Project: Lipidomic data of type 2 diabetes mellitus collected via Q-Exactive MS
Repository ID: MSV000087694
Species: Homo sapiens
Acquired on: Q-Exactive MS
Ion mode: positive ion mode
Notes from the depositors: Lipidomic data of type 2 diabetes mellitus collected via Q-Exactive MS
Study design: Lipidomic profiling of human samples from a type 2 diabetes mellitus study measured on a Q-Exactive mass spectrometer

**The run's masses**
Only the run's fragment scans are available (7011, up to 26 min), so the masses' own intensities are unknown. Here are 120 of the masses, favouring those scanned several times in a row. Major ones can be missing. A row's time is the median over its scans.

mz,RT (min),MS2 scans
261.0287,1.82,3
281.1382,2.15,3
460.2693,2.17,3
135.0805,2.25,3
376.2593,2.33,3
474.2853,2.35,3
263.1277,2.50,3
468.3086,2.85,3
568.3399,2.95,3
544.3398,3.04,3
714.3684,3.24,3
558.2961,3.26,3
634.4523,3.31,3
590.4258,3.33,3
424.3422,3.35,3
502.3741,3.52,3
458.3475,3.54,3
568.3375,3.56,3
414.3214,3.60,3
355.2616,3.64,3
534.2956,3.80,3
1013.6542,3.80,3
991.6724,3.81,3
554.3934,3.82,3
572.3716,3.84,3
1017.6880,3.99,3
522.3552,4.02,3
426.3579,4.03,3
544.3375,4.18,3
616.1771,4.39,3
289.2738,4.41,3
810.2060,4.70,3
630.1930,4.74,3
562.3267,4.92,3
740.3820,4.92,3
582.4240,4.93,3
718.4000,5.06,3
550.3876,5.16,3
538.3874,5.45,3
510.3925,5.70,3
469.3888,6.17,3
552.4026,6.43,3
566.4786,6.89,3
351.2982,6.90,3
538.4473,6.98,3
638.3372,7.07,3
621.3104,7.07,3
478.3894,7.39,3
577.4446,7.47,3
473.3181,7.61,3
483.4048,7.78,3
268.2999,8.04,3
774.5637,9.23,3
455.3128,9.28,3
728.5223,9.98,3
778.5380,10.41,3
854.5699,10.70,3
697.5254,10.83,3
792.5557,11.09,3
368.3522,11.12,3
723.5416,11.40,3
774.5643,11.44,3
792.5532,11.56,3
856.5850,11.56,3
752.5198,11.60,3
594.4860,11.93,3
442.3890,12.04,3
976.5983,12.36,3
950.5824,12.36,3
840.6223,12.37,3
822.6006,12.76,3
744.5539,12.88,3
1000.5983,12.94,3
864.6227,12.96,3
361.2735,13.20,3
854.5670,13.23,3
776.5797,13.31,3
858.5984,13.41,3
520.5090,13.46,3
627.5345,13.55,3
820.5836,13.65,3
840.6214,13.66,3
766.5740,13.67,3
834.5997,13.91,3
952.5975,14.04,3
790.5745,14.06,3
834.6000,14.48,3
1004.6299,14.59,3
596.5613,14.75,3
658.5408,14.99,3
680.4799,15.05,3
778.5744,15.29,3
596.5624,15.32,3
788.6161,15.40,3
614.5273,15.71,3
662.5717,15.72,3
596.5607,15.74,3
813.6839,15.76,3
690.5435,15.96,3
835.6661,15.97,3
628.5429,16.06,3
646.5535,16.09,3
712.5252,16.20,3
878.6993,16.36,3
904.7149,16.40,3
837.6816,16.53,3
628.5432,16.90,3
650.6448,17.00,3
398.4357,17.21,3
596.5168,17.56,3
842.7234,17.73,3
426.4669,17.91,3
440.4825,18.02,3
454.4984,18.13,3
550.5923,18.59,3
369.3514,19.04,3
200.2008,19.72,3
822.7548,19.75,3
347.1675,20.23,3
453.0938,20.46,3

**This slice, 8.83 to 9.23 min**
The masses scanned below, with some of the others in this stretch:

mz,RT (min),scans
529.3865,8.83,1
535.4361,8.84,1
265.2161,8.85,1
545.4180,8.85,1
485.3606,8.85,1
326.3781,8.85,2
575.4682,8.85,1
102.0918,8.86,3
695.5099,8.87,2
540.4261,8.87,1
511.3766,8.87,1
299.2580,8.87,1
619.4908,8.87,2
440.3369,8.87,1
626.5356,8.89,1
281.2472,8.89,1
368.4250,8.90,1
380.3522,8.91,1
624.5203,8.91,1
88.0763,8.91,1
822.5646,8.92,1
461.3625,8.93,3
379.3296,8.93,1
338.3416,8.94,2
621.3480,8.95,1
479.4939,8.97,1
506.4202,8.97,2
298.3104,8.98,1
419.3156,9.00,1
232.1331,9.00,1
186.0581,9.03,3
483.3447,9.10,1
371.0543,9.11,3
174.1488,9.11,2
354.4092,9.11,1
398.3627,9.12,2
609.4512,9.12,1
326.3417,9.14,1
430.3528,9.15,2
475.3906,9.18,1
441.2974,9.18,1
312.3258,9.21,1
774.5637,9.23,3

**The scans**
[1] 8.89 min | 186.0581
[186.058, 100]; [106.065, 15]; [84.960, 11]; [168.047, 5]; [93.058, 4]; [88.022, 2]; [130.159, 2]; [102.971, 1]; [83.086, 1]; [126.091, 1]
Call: Best ion formula, uncertain: C8H12NO2S+.
Assigned peaks: 88.022: C3H6NS+ | 93.058: C6H7N+• | 106.065: C7H8N+ | 168.047: C8H10NOS+ | 186.058: precursor

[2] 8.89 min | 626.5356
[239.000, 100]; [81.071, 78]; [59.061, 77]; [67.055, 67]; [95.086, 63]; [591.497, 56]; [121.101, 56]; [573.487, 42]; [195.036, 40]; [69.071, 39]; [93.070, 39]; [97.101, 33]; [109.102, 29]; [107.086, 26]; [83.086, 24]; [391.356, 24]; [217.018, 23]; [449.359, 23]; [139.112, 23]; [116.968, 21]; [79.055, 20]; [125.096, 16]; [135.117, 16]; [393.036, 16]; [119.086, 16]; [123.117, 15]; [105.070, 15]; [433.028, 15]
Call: Likely formula C37H68O6 ([M+NH4]+, ion C37H72NO6+).
Assigned peaks: 67.055: C5H7+ | 69.071: C5H9+ | 79.055: C6H7+ | 81.071: C6H9+ | 83.086: C6H11+ | 93.070: C7H9+ | 95.086: C7H11+ | 97.101: C7H13+ | 105.070: C8H9+ | 107.086: C8H11+ | 109.102: C8H13+ | 119.086: C9H11+ | 121.101: C9H13+ | 123.117: C9H15+ | 125.096: C8H13O+ | 135.117: C10H15+ | 139.112: C9H15O+

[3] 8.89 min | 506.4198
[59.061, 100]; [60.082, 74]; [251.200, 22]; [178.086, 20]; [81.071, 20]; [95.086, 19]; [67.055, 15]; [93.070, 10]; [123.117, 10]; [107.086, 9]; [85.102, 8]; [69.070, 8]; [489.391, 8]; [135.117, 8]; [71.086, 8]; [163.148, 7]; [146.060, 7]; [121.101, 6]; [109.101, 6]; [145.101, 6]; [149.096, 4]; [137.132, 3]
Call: Best ion formula, uncertain: C31H56NO4+. This spectrum alone may not be enough to confirm it.
Assigned peaks: 67.055: C5H7+ | 69.070: C5H9+ | 71.086: C5H11+ | 81.071: C6H9+ | 85.102: C6H13+ | 93.070: C7H9+ | 95.086: C7H11+ | 107.086: C8H11+ | 109.101: C8H13+ | 121.101: C9H13+ | 123.117: C9H15+ | 135.117: C10H15+ | 163.148: C12H19+ | 178.086: C10H12NO2+

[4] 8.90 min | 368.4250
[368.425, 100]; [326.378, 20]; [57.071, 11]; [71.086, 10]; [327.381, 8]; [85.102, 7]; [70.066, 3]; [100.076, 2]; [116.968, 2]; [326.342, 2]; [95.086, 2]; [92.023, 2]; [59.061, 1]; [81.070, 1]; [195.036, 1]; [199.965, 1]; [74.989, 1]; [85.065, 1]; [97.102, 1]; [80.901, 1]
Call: Ion formula C25H54N+; adduct and structure open.

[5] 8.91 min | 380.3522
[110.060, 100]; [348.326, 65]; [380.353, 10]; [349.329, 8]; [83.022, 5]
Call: Likely formula C24H45NO2 ([M+H]+, ion C24H46NO2+).
Assigned peaks: 110.060: C6H8NO+ | 380.353: precursor

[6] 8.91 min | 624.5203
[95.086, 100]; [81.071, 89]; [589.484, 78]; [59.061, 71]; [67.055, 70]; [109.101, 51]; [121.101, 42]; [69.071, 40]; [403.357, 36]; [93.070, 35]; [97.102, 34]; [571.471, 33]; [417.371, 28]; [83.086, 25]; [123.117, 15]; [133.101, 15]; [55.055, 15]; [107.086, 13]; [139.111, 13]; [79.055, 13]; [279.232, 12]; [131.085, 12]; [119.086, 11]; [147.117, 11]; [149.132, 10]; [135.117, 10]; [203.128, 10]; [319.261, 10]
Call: Likely formula C37H66O6 ([M+NH4]+, ion C37H70NO6+).
Ranked candidates for C37H66O6 [M+NH4]+: Membranacin, CCCCCCCCCCC(O)C1CCC(C2CCC(C(O)CCCCCCCCCCCCC3=CC(C)OC3=O)O2)O1 (5%) | muricin I, CCCCCC=CCCC(O)C(O)CCCCC(O)C1CCC(CCCCCCCCCCCCC2=CC(C)OC2=O)O1 (4%) | something else (91%)
Assigned peaks: 55.055: C4H7+ | 67.055: C5H7+ | 69.071: C5H9+ | 79.055: C6H7+ | 81.071: C6H9+ | 83.086: C6H11+ | 93.070: C7H9+ | 95.086: C7H11+ | 97.102: C7H13+ | 107.086: C8H11+ | 109.101: C8H13+ | 119.086: C9H11+ | 121.101: C9H13+ | 123.117: C9H15+ | 131.085: C10H11+ | 133.101: C10H13+ | 135.117: C10H15+ | 139.111: C9H15O+ | 147.117: C11H15+ | 149.132: C11H17+ | 203.128: C10H19O4+ | 589.484: C37H65O5+

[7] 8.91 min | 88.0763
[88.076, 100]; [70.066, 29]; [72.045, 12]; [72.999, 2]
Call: Likely formula C4H9NO ([M+H]+, ion C4H10NO+).
Assigned peaks: 70.066: C4H8N+ | 72.045: C3H6NO+ | 88.076: precursor

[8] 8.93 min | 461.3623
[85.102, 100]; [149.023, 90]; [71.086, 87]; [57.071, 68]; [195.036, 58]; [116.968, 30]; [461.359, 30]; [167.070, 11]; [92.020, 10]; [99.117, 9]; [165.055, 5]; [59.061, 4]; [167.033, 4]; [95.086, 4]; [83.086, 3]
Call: Tentatively CC(C)CCCCCCCCOC(=O)c1ccccc1C(=O)OCCCCCCCC(C)C or a related isomer (C29H48O4, [M+H]+). Class: Benzene and substituted derivatives.
Ranked candidates for C29H48O4 [M+H]+: CC(C)CCCCCCCCOC(=O)c1ccccc1C(=O)OCCCCCCCC(C)C (16%) | 1-O-decyl 2-O-undecyl benzene-1,2-dicarboxylate, CCCCCCCCCCCOC(=O)c1ccccc1C(=O)OCCCCCCCCCC (8%) | CC(C)CCCCCCCCCCOC(=O)c1ccccc1C(=O)OCCCCCC(C)C (5%) | 1-O-decyl 2-O-(9-methyldecyl) benzene-1,2-dicarboxylate, CCCCCCCCCCOC(=O)c1ccccc1C(=O)OCCCCCCCCC(C)C (4%) | 2-O-(8-methylnonyl) 1-O-undecyl benzene-1,2-dicarboxylate, CCCCCCCCCCCOC(=O)c1ccccc1C(=O)OCCCCCCCC(C)C (3%) | something else (64%)
Assigned peaks: 57.071: C4H9+ | 71.086: C5H11+ | 85.102: C6H13+ | 99.117: C7H15+ | 149.023: C8H5O3+ | 165.055: C9H9O3+ | 167.070: C9H11O3+ | 461.359: precursor

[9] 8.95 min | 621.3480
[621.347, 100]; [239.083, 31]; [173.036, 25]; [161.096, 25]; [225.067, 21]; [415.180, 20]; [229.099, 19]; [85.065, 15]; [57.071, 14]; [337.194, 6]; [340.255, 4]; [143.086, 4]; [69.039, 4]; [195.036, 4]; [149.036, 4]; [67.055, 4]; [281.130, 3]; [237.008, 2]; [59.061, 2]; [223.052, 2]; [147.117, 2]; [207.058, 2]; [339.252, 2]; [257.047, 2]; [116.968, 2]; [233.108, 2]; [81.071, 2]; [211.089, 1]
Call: By mass alone: 147.117 C11H15+, 143.086 C11H11+, 85.065 C5H9O+, 67.055 C5H7+. No formula scored well. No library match.

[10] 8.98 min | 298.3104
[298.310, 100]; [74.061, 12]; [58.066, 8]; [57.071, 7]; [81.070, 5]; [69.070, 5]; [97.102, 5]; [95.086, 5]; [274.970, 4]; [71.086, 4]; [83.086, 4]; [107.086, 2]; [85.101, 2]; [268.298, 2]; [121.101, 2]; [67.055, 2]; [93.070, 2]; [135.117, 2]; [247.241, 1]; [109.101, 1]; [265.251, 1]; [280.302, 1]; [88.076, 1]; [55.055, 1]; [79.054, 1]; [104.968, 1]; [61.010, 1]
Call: Likely formula C19H39NO ([M+H]+, ion C19H40NO+).
Assigned peaks: 55.055: C4H7+ | 57.071: C4H9+ | 58.066: C3H8N+ | 67.055: C5H7+ | 69.070: C5H9+ | 71.086: C5H11+ | 74.061: C3H8NO+ | 79.054: C6H7+ | 81.070: C6H9+ | 83.086: C6H11+ | 85.101: C6H13+ | 88.076: C4H10NO+ | 93.070: C7H9+ | 95.086: C7H11+ | 97.102: C7H13+ | 107.086: C8H11+ | 109.101: C8H13+ | 121.101: C9H13+ | 135.117: C10H15+ | 280.302: C19H38N+ | 298.310: precursor

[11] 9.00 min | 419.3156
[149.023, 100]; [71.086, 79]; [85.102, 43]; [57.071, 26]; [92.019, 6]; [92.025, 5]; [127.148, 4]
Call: Likely formula C26H42O4 ([M+H]+, ion C26H43O4+). Class: Benzene and substituted derivatives.
Assigned peaks: 57.071: C4H9+ | 71.086: C5H11+ | 85.102: C6H13+ | 149.023: C8H5O3+

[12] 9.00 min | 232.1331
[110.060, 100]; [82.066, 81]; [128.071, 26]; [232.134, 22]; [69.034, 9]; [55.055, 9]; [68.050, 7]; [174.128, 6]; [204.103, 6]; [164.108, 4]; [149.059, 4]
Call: Likely formula C14H17NO2 ([M+H]+, ion C14H18NO2+). Class: Organooxygen compounds.
Assigned peaks: 55.055: C4H7+ | 68.050: C4H6N+ | 69.034: C4H5O+ | 82.066: C5H8N+ | 110.060: C6H8NO+ | 128.071: C6H10NO2+ | 164.108: C10H14NO+ | 174.128: C12H16N+ | 204.103: C12H14NO2+ | 232.134: precursor

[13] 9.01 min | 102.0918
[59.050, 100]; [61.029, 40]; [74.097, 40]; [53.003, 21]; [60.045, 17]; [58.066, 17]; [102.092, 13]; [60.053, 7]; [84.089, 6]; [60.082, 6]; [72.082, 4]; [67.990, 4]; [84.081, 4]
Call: Best ion formula, uncertain: C5H12NO+.
Assigned peaks: 58.066: C3H8N+ | 59.050: C3H7O+ | 60.045: C2H6NO+ | 60.082: C3H10N+ | 72.082: C4H10N+ | 74.097: C4H12N+ | 102.092: precursor

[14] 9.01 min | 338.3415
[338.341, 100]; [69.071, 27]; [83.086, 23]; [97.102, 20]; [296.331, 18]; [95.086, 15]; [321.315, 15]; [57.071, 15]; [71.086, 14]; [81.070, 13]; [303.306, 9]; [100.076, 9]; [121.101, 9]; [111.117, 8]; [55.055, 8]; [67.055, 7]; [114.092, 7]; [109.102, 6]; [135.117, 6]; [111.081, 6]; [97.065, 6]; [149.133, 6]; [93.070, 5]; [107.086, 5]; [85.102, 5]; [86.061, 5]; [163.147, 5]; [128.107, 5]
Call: Likely formula C22H43NO ([M+H]+, ion C22H44NO+).
Assigned peaks: 55.055: C4H7+ | 57.071: C4H9+ | 67.055: C5H7+ | 69.071: C5H9+ | 71.086: C5H11+ | 81.070: C6H9+ | 83.086: C6H11+ | 85.102: C6H13+ | 86.061: C4H8NO+ | 93.070: C7H9+ | 95.086: C7H11+ | 97.065: C6H9O+ | 97.102: C7H13+ | 100.076: C5H10NO+ | 107.086: C8H11+ | 109.102: C8H13+ | 111.081: C7H11O+ | 111.117: C8H15+ | 114.092: C6H12NO+ | 121.101: C9H13+ | 128.107: C7H14NO+ | 135.117: C10H15+ | 149.133: C11H17+ | 303.306: C22H39+ | 338.341: precursor

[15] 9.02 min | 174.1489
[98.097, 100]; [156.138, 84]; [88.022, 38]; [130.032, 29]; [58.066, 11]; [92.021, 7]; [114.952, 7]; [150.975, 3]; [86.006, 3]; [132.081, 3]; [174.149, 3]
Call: Ion formula C9H20NO2+; adduct and structure open.
Assigned peaks: 58.066: C3H8N+ | 98.097: C6H12N+ | 156.138: C9H18NO+ | 174.149: precursor

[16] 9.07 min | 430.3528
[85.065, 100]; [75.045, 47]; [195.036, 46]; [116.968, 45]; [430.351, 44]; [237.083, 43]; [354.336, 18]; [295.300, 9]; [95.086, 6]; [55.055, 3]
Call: By mass alone: 95.086 C7H11+, 85.065 C5H9O+, 75.045 C3H7O2+. No formula scored well. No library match.

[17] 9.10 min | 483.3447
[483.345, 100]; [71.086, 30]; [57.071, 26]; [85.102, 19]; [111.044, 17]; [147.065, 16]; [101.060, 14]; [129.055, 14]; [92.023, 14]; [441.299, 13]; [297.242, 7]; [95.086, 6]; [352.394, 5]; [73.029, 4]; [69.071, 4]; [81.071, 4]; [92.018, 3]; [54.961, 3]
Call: Likely formula C29H48O4 ([M+Na]+, ion C29H48NaO4+). Class: Benzene and substituted derivatives. This ion alone may not settle the call.
Assigned peaks: 57.071: C4H9+ | 69.071: C5H9+ | 71.086: C5H11+ | 73.029: C3H5O2+ | 81.071: C6H9+ | 85.102: C6H13+ | 95.086: C7H11+ | 101.060: C5H9O2+ | 111.044: C6H7O2+ | 129.055: C6H9O3+ | 147.065: C6H11O4+ | 297.242: C16H34NaO3+ | 441.299: C26H42NaO4+ | 483.345: precursor

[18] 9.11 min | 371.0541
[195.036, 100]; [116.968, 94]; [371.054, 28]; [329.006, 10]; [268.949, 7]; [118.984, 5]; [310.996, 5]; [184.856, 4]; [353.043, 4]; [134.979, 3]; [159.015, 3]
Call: Reads as metal adduct ion.

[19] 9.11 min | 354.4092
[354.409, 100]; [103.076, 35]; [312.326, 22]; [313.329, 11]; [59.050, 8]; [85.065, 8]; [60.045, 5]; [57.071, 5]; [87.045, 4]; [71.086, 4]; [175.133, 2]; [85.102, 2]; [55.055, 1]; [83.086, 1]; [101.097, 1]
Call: By mass alone: 103.076 C5H11O2+, 87.045 C4H7O2+, 85.102 C6H13+, 85.065 C5H9O+, 71.086 C5H11+. No formula scored well. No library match.

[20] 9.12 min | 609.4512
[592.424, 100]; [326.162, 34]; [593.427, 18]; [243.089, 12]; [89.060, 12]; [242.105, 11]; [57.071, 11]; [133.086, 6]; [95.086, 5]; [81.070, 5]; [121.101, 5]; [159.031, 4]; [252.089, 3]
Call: By mass alone: 133.086 C6H13O3+, 95.086 C7H11+, 89.060 C4H9O2+. No formula scored well. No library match.

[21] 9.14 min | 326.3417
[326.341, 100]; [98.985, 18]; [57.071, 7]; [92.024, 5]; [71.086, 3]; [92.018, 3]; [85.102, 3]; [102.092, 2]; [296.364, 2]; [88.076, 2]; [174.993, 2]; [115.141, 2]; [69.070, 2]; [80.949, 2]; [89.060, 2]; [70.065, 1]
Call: Best ion formula, uncertain: C21H44NO+. This scan alone may not settle the call.

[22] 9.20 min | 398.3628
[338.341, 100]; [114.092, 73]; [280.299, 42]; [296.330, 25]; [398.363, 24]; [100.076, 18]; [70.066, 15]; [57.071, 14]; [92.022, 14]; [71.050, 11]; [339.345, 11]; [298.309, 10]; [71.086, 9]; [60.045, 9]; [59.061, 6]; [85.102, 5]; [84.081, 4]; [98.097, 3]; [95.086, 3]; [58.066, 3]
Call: Likely formula C24H47NO3 ([M+H]+, ion C24H48NO3+).

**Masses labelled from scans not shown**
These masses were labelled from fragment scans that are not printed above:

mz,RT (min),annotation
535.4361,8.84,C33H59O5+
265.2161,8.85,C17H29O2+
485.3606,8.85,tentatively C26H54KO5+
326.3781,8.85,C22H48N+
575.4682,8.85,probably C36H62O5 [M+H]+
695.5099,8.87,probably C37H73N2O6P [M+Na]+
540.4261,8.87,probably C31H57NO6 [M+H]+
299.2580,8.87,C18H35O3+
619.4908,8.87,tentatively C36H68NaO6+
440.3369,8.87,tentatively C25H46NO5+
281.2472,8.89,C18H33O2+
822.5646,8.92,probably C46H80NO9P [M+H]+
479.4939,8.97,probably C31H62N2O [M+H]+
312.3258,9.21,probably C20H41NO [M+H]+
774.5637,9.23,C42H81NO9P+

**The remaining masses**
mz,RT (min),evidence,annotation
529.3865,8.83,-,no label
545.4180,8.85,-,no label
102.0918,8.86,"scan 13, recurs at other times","tentatively C5H12NO+ (perhaps background, or a peak's tail)"
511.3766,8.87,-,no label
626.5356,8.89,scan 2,probably C37H68O6 [M+NH4]+
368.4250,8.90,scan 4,probably C25H54N+
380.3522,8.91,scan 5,probably C24H45NO2 [M+H]+
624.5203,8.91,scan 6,probably C37H66O6 [M+NH4]+
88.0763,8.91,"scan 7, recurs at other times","probably C4H9NO [M+H]+ (perhaps background, or a peak's tail)"
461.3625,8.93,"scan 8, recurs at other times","tentatively CC(C)CCCCCCCCOC(=O)c1ccccc1C(=O)OCCCCCCCC(C)C or an isomer, C29H48O4 [M+H]+, usually a lab contaminant (perhaps background, or a peak's tail)"
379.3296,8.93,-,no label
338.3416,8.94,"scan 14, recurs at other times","probably C22H43NO [M+H]+ (perhaps background, or a peak's tail)"
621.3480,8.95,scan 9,no label
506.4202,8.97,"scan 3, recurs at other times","tentatively C31H56NO4+ (perhaps background, or a peak's tail)"
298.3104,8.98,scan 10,probably C19H39NO [M+H]+
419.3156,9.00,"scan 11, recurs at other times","probably C26H42O4 [M+H]+ (perhaps background, or a peak's tail)"
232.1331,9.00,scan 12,probably C14H17NO2 [M+H]+
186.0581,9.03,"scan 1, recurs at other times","tentatively C8H12NO2S+ (perhaps background, or a peak's tail)"
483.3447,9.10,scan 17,probably C29H48O4 [M+Na]+
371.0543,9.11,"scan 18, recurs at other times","probably a metal adduct ion (perhaps background, or a peak's tail)"
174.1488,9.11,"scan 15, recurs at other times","C9H20NO2+ (perhaps background, or a peak's tail)"
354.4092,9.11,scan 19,no label
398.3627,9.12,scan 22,probably C24H47NO3 [M+H]+
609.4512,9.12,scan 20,no label
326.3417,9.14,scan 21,tentatively C21H44NO+
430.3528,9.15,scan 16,no label
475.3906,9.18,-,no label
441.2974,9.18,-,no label